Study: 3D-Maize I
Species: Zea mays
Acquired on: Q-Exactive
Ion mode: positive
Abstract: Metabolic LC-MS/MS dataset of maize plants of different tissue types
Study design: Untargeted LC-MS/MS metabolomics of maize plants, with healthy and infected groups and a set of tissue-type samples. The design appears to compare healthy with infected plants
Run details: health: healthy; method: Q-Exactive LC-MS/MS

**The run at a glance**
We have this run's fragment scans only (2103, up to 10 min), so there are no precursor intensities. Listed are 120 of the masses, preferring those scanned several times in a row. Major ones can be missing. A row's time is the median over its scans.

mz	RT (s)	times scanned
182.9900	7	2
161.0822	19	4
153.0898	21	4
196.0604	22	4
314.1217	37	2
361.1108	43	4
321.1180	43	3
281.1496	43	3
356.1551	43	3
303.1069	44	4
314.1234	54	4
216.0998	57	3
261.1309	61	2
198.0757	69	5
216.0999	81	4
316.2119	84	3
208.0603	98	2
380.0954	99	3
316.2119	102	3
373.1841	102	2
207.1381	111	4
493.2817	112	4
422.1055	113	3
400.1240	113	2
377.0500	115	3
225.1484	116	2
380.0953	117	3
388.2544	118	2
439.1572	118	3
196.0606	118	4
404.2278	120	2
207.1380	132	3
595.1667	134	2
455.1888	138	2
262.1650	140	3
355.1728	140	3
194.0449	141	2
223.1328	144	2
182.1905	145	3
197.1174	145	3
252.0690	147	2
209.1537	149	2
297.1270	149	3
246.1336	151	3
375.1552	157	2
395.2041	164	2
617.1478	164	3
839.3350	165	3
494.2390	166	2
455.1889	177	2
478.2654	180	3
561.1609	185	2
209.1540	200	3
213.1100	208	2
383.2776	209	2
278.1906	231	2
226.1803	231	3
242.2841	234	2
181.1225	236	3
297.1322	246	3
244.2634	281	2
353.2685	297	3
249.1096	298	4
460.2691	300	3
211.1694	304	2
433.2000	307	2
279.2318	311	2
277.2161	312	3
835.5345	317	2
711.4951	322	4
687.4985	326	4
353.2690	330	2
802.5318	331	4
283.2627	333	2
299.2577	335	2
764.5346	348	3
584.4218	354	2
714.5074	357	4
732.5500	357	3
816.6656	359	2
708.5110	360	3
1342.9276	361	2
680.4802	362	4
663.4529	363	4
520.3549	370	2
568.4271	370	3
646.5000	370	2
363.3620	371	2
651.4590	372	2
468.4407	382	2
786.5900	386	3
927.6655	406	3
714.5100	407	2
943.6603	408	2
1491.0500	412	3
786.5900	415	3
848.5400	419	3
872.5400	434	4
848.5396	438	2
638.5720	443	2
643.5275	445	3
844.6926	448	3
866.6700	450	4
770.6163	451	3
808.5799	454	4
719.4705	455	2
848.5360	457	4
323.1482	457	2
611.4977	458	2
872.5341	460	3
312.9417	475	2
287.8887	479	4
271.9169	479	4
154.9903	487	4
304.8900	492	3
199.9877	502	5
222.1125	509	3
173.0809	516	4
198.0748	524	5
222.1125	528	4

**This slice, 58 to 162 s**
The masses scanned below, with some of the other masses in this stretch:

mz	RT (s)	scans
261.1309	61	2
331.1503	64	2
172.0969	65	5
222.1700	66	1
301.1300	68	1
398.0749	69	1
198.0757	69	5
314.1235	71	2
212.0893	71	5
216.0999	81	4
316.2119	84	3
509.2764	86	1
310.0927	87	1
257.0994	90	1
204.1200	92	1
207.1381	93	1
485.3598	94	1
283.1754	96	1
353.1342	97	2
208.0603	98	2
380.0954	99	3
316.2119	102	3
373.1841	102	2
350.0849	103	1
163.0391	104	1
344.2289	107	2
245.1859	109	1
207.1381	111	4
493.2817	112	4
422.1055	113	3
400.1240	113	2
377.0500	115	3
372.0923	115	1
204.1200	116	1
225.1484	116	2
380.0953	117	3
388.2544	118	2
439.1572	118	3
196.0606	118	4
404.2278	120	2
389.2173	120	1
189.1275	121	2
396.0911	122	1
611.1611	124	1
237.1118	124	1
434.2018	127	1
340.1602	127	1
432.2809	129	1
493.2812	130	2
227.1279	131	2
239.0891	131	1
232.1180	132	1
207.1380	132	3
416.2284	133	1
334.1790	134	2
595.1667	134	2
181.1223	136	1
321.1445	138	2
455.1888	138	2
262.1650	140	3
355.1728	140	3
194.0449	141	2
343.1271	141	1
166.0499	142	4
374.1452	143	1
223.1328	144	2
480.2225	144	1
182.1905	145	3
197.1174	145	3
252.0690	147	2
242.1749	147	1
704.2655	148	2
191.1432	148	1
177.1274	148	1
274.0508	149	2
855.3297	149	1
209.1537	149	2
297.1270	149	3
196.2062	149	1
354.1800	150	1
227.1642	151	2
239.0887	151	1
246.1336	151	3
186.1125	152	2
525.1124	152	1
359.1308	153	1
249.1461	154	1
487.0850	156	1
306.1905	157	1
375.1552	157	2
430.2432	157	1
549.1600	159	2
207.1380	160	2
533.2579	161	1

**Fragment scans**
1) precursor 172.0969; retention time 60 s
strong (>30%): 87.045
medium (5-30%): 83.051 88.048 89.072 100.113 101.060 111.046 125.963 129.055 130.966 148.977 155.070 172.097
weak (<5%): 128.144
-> Ion formula probably C8H14NO3+. This scan alone may not settle the call.
Peaks:
- 172.097: C8H14NO3+ (precursor)
- 155.070: C8H11O3+
- 129.055: C6H9O3+
- 101.060: C5H9O2+
- 100.113: C6H14N+
- 87.045: C4H7O2+

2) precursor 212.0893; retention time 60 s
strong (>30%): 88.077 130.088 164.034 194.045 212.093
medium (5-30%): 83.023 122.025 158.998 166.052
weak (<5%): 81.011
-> Ion formula C8H15NNaO4+; adduct and structure open. This scan alone may not settle the call. Much of the strong signal is not assigned to this ion.

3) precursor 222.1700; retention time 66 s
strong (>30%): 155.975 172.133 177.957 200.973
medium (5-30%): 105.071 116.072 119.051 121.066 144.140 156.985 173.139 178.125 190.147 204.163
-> No formula scored well. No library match.

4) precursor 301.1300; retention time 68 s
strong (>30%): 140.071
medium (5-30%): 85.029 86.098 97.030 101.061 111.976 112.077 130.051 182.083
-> Fragments with one fitting formula: 85.029 C4H5O2+. Formula candidates: C15H17N4O3+ 0.11. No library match.

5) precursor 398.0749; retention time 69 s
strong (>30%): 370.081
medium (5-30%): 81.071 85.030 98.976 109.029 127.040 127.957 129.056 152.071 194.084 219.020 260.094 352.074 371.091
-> Neutral losses: CO to 370.081. Fragments with one fitting formula: 152.071 C8H10NO2+, 109.029 C6H5O2+. Formula candidates: C15H19F2KN3O3S+ 0.44. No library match.

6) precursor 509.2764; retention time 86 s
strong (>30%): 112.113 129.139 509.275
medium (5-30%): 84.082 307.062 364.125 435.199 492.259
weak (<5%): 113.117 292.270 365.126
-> Fragments with one fitting formula: 129.139 C7H17N2+, 112.113 C7H14N+. No formula scored well. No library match.

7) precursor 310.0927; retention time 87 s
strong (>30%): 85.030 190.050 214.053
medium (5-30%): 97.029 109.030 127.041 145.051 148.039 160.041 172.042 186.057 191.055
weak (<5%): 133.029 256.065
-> Ion formula probably C14H16NO7+. Another ion of the same compound would help confirm this.
Peaks:
- 190.050: C10H8NO3+
- 148.039: C8H6NO2+
- 145.051: C6H9O4+
- 133.029: C8H5O2+
- 109.030: C6H5O2+
- 97.029: C5H5O2+

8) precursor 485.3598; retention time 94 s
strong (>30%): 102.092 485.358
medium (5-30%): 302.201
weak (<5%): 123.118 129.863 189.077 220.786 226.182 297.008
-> [M+H]+ of C26H48N2O6, probably CC1(C)CC(OC(=O)CCC(=O)OC2CC(C)(C)N(CCO)C(C)(C)C2)CC(C)(C)N1CCO.
Structure candidates for C26H48N2O6 [M+H]+, most likely first:
- CC1(C)CC(OC(=O)CCC(=O)OC2CC(C)(C)N(CCO)C(C)(C)C2)CC(C)(C)N1CCO: 0.70
- CCON1C(C)(C)CC(OC(=O)CCC(=O)OC2CC(C)(C)N(OCC)C(C)(C)C2)CC1(C)C: 0.04
- something else: 0.26
Peaks:
- 485.358: C26H49N2O6+ (precursor)
- 123.118: C9H15+
- 102.092: C5H12NO+

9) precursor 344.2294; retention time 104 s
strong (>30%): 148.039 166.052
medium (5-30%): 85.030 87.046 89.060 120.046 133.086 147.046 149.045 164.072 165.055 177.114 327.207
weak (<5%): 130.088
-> Ion formula probably C14H34NO8+. This scan alone may not settle the call.

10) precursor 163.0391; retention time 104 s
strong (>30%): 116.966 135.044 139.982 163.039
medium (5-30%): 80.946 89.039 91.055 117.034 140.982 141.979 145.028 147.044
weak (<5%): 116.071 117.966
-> Ion formula probably C9H7O3+. May be an in-source fragment. Much of the strong signal is not assigned to this ion.

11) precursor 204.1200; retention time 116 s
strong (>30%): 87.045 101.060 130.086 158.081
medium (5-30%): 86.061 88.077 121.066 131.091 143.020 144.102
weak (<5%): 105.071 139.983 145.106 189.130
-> No formula scored well. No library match.

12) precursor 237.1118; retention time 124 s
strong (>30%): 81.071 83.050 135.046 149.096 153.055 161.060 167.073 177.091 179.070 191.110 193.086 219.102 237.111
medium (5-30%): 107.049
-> Neutral losses: H2O to 219.102, C2H4O2 to 177.091. Fragments with one fitting formula: 107.049 C7H7O+, 83.050 C5H7O+, 81.071 C6H9+. No formula scored well. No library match.

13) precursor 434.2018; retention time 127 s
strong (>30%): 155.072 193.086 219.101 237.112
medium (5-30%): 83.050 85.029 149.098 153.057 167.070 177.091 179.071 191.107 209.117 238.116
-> C19H32NO10+; most likely C19H28O10 as [M+NH4]+. No structure assigned.
Peaks:
- 219.101: C13H15O3+
- 209.117: C12H17O3+
- 193.086: C11H13O3+
- 191.107: C12H15O2+
- 179.071: C10H11O3+
- 177.091: C11H13O2+
- 167.070: C9H11O3+
- 85.029: C4H5O2+
- 83.050: C5H7O+

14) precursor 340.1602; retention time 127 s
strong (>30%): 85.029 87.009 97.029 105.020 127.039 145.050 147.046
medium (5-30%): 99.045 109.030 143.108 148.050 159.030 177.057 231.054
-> C13H26NO9+; most likely C13H22O9 as [M+NH4]+. No structure assigned. This scan alone may not settle the call.
Peaks:
- 159.030: C6H7O5+
- 145.050: C6H9O4+
- 143.108: C8H15O2+
- 127.039: C6H7O3+
- 99.045: C5H7O2+
- 97.029: C5H5O2+
- 85.029: C4H5O2+

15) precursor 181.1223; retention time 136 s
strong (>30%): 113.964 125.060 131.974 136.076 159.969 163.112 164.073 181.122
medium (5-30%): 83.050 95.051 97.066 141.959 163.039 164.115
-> Ion formula C11H17O2+; adduct and structure open. This scan alone may not settle the call. Much of the strong signal is not assigned to this ion.

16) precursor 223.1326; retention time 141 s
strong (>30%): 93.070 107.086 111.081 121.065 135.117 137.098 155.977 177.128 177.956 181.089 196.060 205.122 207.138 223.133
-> C13H19O3+; most likely C13H18O3 as [M+H]+. No structure assigned.

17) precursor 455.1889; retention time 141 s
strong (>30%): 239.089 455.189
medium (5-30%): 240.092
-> Likely metal adduct ion.

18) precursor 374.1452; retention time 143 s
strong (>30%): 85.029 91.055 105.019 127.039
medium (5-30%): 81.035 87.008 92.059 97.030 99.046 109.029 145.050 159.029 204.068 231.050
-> [M+NH4]+ of C16H20O9; a weak lead is O=C(O)CC(=O)OCC1OC(OCc2ccccc2)C(O)C(O)C1O or something close to it. Likely class: Organooxygen compounds.
Peaks:
- 159.029: C6H7O5+
- 145.050: C6H9O4+
- 127.039: C6H7O3+
- 109.029: C6H5O2+
- 105.019: C3H5O4+
- 91.055: C7H7+
- 87.008: C3H3O3+
- 85.029: C4H5O2+

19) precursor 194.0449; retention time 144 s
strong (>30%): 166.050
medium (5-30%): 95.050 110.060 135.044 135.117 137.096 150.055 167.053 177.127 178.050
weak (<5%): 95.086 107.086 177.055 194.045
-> Ion formula C9H8NO4+; adduct and structure open.
Peaks:
- 194.045: C9H8NO4+ (precursor)
- 166.050: C8H8NO3+
- 150.055: C8H8NO2+
- 135.044: C8H7O2+
- 110.060: C6H8NO+
- 95.050: C6H7O+

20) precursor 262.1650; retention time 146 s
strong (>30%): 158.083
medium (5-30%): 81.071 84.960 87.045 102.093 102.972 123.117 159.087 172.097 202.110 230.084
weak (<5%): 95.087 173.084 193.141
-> Ion formula probably C12H24NO5+. Much of the strong signal is not assigned to this ion.

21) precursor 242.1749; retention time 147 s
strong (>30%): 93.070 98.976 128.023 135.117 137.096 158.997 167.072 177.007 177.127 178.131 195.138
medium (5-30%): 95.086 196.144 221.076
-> C13H24NO3+; most likely C13H20O3 as [M+NH4]+. No structure assigned. Much of the strong signal is not assigned to this ion.

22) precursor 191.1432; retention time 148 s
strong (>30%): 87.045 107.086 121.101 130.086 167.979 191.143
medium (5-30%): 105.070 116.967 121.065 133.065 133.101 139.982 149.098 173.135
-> Ion formula C13H19O+; adduct and structure open. This scan alone may not settle the call. Much of the strong signal is not assigned to this ion.

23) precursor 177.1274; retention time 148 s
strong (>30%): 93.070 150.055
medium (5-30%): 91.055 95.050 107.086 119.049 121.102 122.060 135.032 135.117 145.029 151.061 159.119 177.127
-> Ion formula C12H17O+; adduct and structure open.
Peaks:
- 177.127: C12H17O+ (precursor)
- 135.117: C10H15+
- 121.102: C9H13+
- 119.049: C8H7O+
- 107.086: C8H11+
- 95.050: C6H7O+
- 93.070: C7H9+
- 91.055: C7H7+

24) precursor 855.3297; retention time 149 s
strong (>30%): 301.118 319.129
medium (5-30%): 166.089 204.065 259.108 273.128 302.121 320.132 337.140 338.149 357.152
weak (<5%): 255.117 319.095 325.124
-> Ion formula probably C41H51N4O16+.
Peaks:
- 357.152: C12H25N2O10+
- 337.140: C16H21N2O6+
- 319.129: C16H19N2O5+
- 273.128: C20H17O+
- 259.108: C14H15N2O3+
- 204.065: C11H10NO3+

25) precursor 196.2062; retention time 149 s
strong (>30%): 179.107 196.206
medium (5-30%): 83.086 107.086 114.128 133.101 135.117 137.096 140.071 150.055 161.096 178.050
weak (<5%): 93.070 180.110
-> Ion formula probably C13H26N+.

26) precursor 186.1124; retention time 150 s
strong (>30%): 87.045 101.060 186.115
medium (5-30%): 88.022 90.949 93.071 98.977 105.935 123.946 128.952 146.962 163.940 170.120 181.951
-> Ion formula probably C9H16NO3+.
Peaks:
- 101.060: C5H9O2+
- 87.045: C4H7O2+

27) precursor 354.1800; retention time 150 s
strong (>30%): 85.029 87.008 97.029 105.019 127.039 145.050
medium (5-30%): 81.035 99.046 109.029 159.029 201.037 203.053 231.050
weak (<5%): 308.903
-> Fragments with one fitting formula: 109.029 C6H5O2+, 105.019 C3H5O4+, 97.029 C5H5O2+, 87.008 C3H3O3+, 85.029 C4H5O2+. No formula scored well. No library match.

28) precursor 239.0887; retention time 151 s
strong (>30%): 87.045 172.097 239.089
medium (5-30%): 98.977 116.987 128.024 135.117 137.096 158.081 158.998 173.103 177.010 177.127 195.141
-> Fragments with one fitting formula: 87.045 C4H7O2+. No formula scored well. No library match.

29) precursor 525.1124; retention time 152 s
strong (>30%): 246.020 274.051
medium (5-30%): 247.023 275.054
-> Ion formula probably C24H26N2NaO6S2+.

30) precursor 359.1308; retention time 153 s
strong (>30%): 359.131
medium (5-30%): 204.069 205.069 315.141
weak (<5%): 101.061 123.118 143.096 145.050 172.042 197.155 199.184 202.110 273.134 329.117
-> Ion formula C14H24NaO9+; adduct and structure open. This scan alone may not settle the call.

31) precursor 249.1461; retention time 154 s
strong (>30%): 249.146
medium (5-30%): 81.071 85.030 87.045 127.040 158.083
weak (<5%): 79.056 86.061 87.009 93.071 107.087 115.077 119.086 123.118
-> Ion formula C13H22NaO3+; adduct and structure open. Another ion of the same compound would help confirm this.

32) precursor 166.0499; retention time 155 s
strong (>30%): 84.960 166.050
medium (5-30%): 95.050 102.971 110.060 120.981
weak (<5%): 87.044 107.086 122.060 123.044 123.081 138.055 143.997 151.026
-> Likely calcium adduct ion: CaC2H12N3O3+.

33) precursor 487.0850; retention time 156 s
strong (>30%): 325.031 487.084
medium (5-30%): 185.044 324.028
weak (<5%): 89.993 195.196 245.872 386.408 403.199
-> Ion formula C21H20NaO12+; adduct and structure open. This scan alone may not settle the call.

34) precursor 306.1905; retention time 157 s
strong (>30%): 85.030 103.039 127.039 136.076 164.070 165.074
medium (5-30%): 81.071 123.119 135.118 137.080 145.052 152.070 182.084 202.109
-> Ion formula probably C14H28NO6+. This scan alone may not settle the call.
Peaks:
- 202.109: C9H16NO4+
- 164.070: C9H10NO2+
- 152.070: C8H10NO2+
- 136.076: C8H10NO+
- 127.039: C6H7O3+
- 103.039: C4H7O3+
- 81.071: C6H9+

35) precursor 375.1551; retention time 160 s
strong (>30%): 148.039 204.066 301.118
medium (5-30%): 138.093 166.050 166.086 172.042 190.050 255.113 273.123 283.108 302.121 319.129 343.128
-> C19H23N2O6+; most likely C19H22N2O6 as [M+H]+. No structure assigned.
Peaks:
- 283.108: C16H15N2O3+
- 255.113: C15H15N2O2+
- 204.066: C11H10NO3+
- 190.050: C10H8NO3+
- 166.086: C9H12NO2+
- 166.050: C8H8NO3+
- 148.039: C8H6NO2+

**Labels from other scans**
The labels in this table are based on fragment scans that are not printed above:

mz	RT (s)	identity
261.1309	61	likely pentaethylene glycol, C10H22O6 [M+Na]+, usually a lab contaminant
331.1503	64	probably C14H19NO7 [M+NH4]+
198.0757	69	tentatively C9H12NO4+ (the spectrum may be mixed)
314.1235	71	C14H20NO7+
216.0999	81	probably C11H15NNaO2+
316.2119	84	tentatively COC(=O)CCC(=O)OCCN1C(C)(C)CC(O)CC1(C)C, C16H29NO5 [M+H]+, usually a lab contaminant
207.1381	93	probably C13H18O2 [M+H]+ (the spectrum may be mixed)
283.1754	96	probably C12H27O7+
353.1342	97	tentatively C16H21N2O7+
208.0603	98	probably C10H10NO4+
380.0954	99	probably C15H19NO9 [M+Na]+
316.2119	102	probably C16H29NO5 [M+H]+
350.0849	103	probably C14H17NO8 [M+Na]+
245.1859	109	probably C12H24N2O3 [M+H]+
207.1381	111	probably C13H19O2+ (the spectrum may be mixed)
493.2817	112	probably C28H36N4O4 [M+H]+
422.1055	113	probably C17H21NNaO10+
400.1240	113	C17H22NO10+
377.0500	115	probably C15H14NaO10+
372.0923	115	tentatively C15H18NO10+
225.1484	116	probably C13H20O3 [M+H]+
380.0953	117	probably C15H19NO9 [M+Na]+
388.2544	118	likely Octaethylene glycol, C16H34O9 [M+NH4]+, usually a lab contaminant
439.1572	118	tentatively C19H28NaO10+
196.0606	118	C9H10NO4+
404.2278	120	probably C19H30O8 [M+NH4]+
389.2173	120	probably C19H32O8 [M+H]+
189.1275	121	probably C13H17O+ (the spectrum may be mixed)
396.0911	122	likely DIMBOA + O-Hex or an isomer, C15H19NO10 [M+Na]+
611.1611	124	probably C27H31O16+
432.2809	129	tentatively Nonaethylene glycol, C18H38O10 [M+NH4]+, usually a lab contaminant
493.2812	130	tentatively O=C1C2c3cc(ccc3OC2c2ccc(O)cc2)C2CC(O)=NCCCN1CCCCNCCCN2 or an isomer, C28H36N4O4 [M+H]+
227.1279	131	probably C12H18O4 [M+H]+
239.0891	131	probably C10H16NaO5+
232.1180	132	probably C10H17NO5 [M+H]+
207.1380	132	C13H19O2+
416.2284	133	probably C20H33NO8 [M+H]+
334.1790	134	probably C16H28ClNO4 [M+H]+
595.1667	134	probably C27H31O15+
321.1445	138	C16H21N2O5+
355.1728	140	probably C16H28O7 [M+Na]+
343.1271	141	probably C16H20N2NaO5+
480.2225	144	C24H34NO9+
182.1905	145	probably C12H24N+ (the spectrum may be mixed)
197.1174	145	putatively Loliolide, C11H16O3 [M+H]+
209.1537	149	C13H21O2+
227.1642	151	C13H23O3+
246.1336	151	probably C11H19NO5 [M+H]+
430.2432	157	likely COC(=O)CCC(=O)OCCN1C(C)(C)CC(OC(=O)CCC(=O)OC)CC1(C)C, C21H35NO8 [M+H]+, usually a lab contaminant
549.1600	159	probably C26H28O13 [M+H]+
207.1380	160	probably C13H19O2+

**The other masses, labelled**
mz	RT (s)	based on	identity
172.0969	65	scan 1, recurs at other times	tentatively C8H14NO3+ (perhaps background, or a peak's tail)
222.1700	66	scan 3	unassigned
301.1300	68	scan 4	unassigned
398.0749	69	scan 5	unassigned
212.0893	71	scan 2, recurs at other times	probably C8H15NNaO4+ (the spectrum may be mixed) (perhaps background, or a peak's tail)
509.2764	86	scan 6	unassigned
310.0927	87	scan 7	tentatively C14H16NO7+
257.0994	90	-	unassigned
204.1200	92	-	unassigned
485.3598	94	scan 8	likely CC1(C)CC(OC(=O)CCC(=O)OC2CC(C)(C)N(CCO)C(C)(C)C2)CC(C)(C)N1CCO, C26H48N2O6 [M+H]+, usually a lab contaminant
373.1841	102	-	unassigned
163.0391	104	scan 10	tentatively C9H7O3+ (the spectrum may be mixed)
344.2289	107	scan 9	tentatively C14H34NO8+
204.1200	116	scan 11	unassigned
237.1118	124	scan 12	unassigned
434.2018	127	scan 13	probably C19H28O10 [M+NH4]+
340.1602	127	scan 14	probably C13H22O9 [M+NH4]+
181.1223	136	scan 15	probably C11H17O2+ (the spectrum may be mixed)
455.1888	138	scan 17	probably a metal adduct ion
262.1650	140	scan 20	tentatively C12H24NO5+ (the spectrum may be mixed)
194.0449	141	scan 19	C9H8NO4+
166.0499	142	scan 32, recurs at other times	probably a calcium adduct ion (perhaps background, or a peak's tail)
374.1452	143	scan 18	tentatively O=C(O)CC(=O)OCC1OC(OCc2ccccc2)C(O)C(O)C1O or an isomer, C16H20O9 [M+NH4]+
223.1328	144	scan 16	probably C13H18O3 [M+H]+
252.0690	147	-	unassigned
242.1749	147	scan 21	probably C13H20O3 [M+NH4]+ (the spectrum may be mixed)
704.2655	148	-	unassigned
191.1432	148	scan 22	probably C13H19O+ (the spectrum may be mixed)
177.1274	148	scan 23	C12H17O+
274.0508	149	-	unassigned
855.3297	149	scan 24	tentatively C41H51N4O16+
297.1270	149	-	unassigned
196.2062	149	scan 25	tentatively C13H26N+
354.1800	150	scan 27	unassigned
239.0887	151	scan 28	unassigned
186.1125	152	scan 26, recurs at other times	tentatively C9H16NO3+ (perhaps background, or a peak's tail)
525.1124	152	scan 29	tentatively C24H26N2NaO6S2+
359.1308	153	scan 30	probably C14H24NaO9+
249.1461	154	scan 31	probably C13H22NaO3+
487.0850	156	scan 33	probably C21H20NaO12+
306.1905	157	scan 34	tentatively C14H28NO6+
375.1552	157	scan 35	probably C19H22N2O6 [M+H]+
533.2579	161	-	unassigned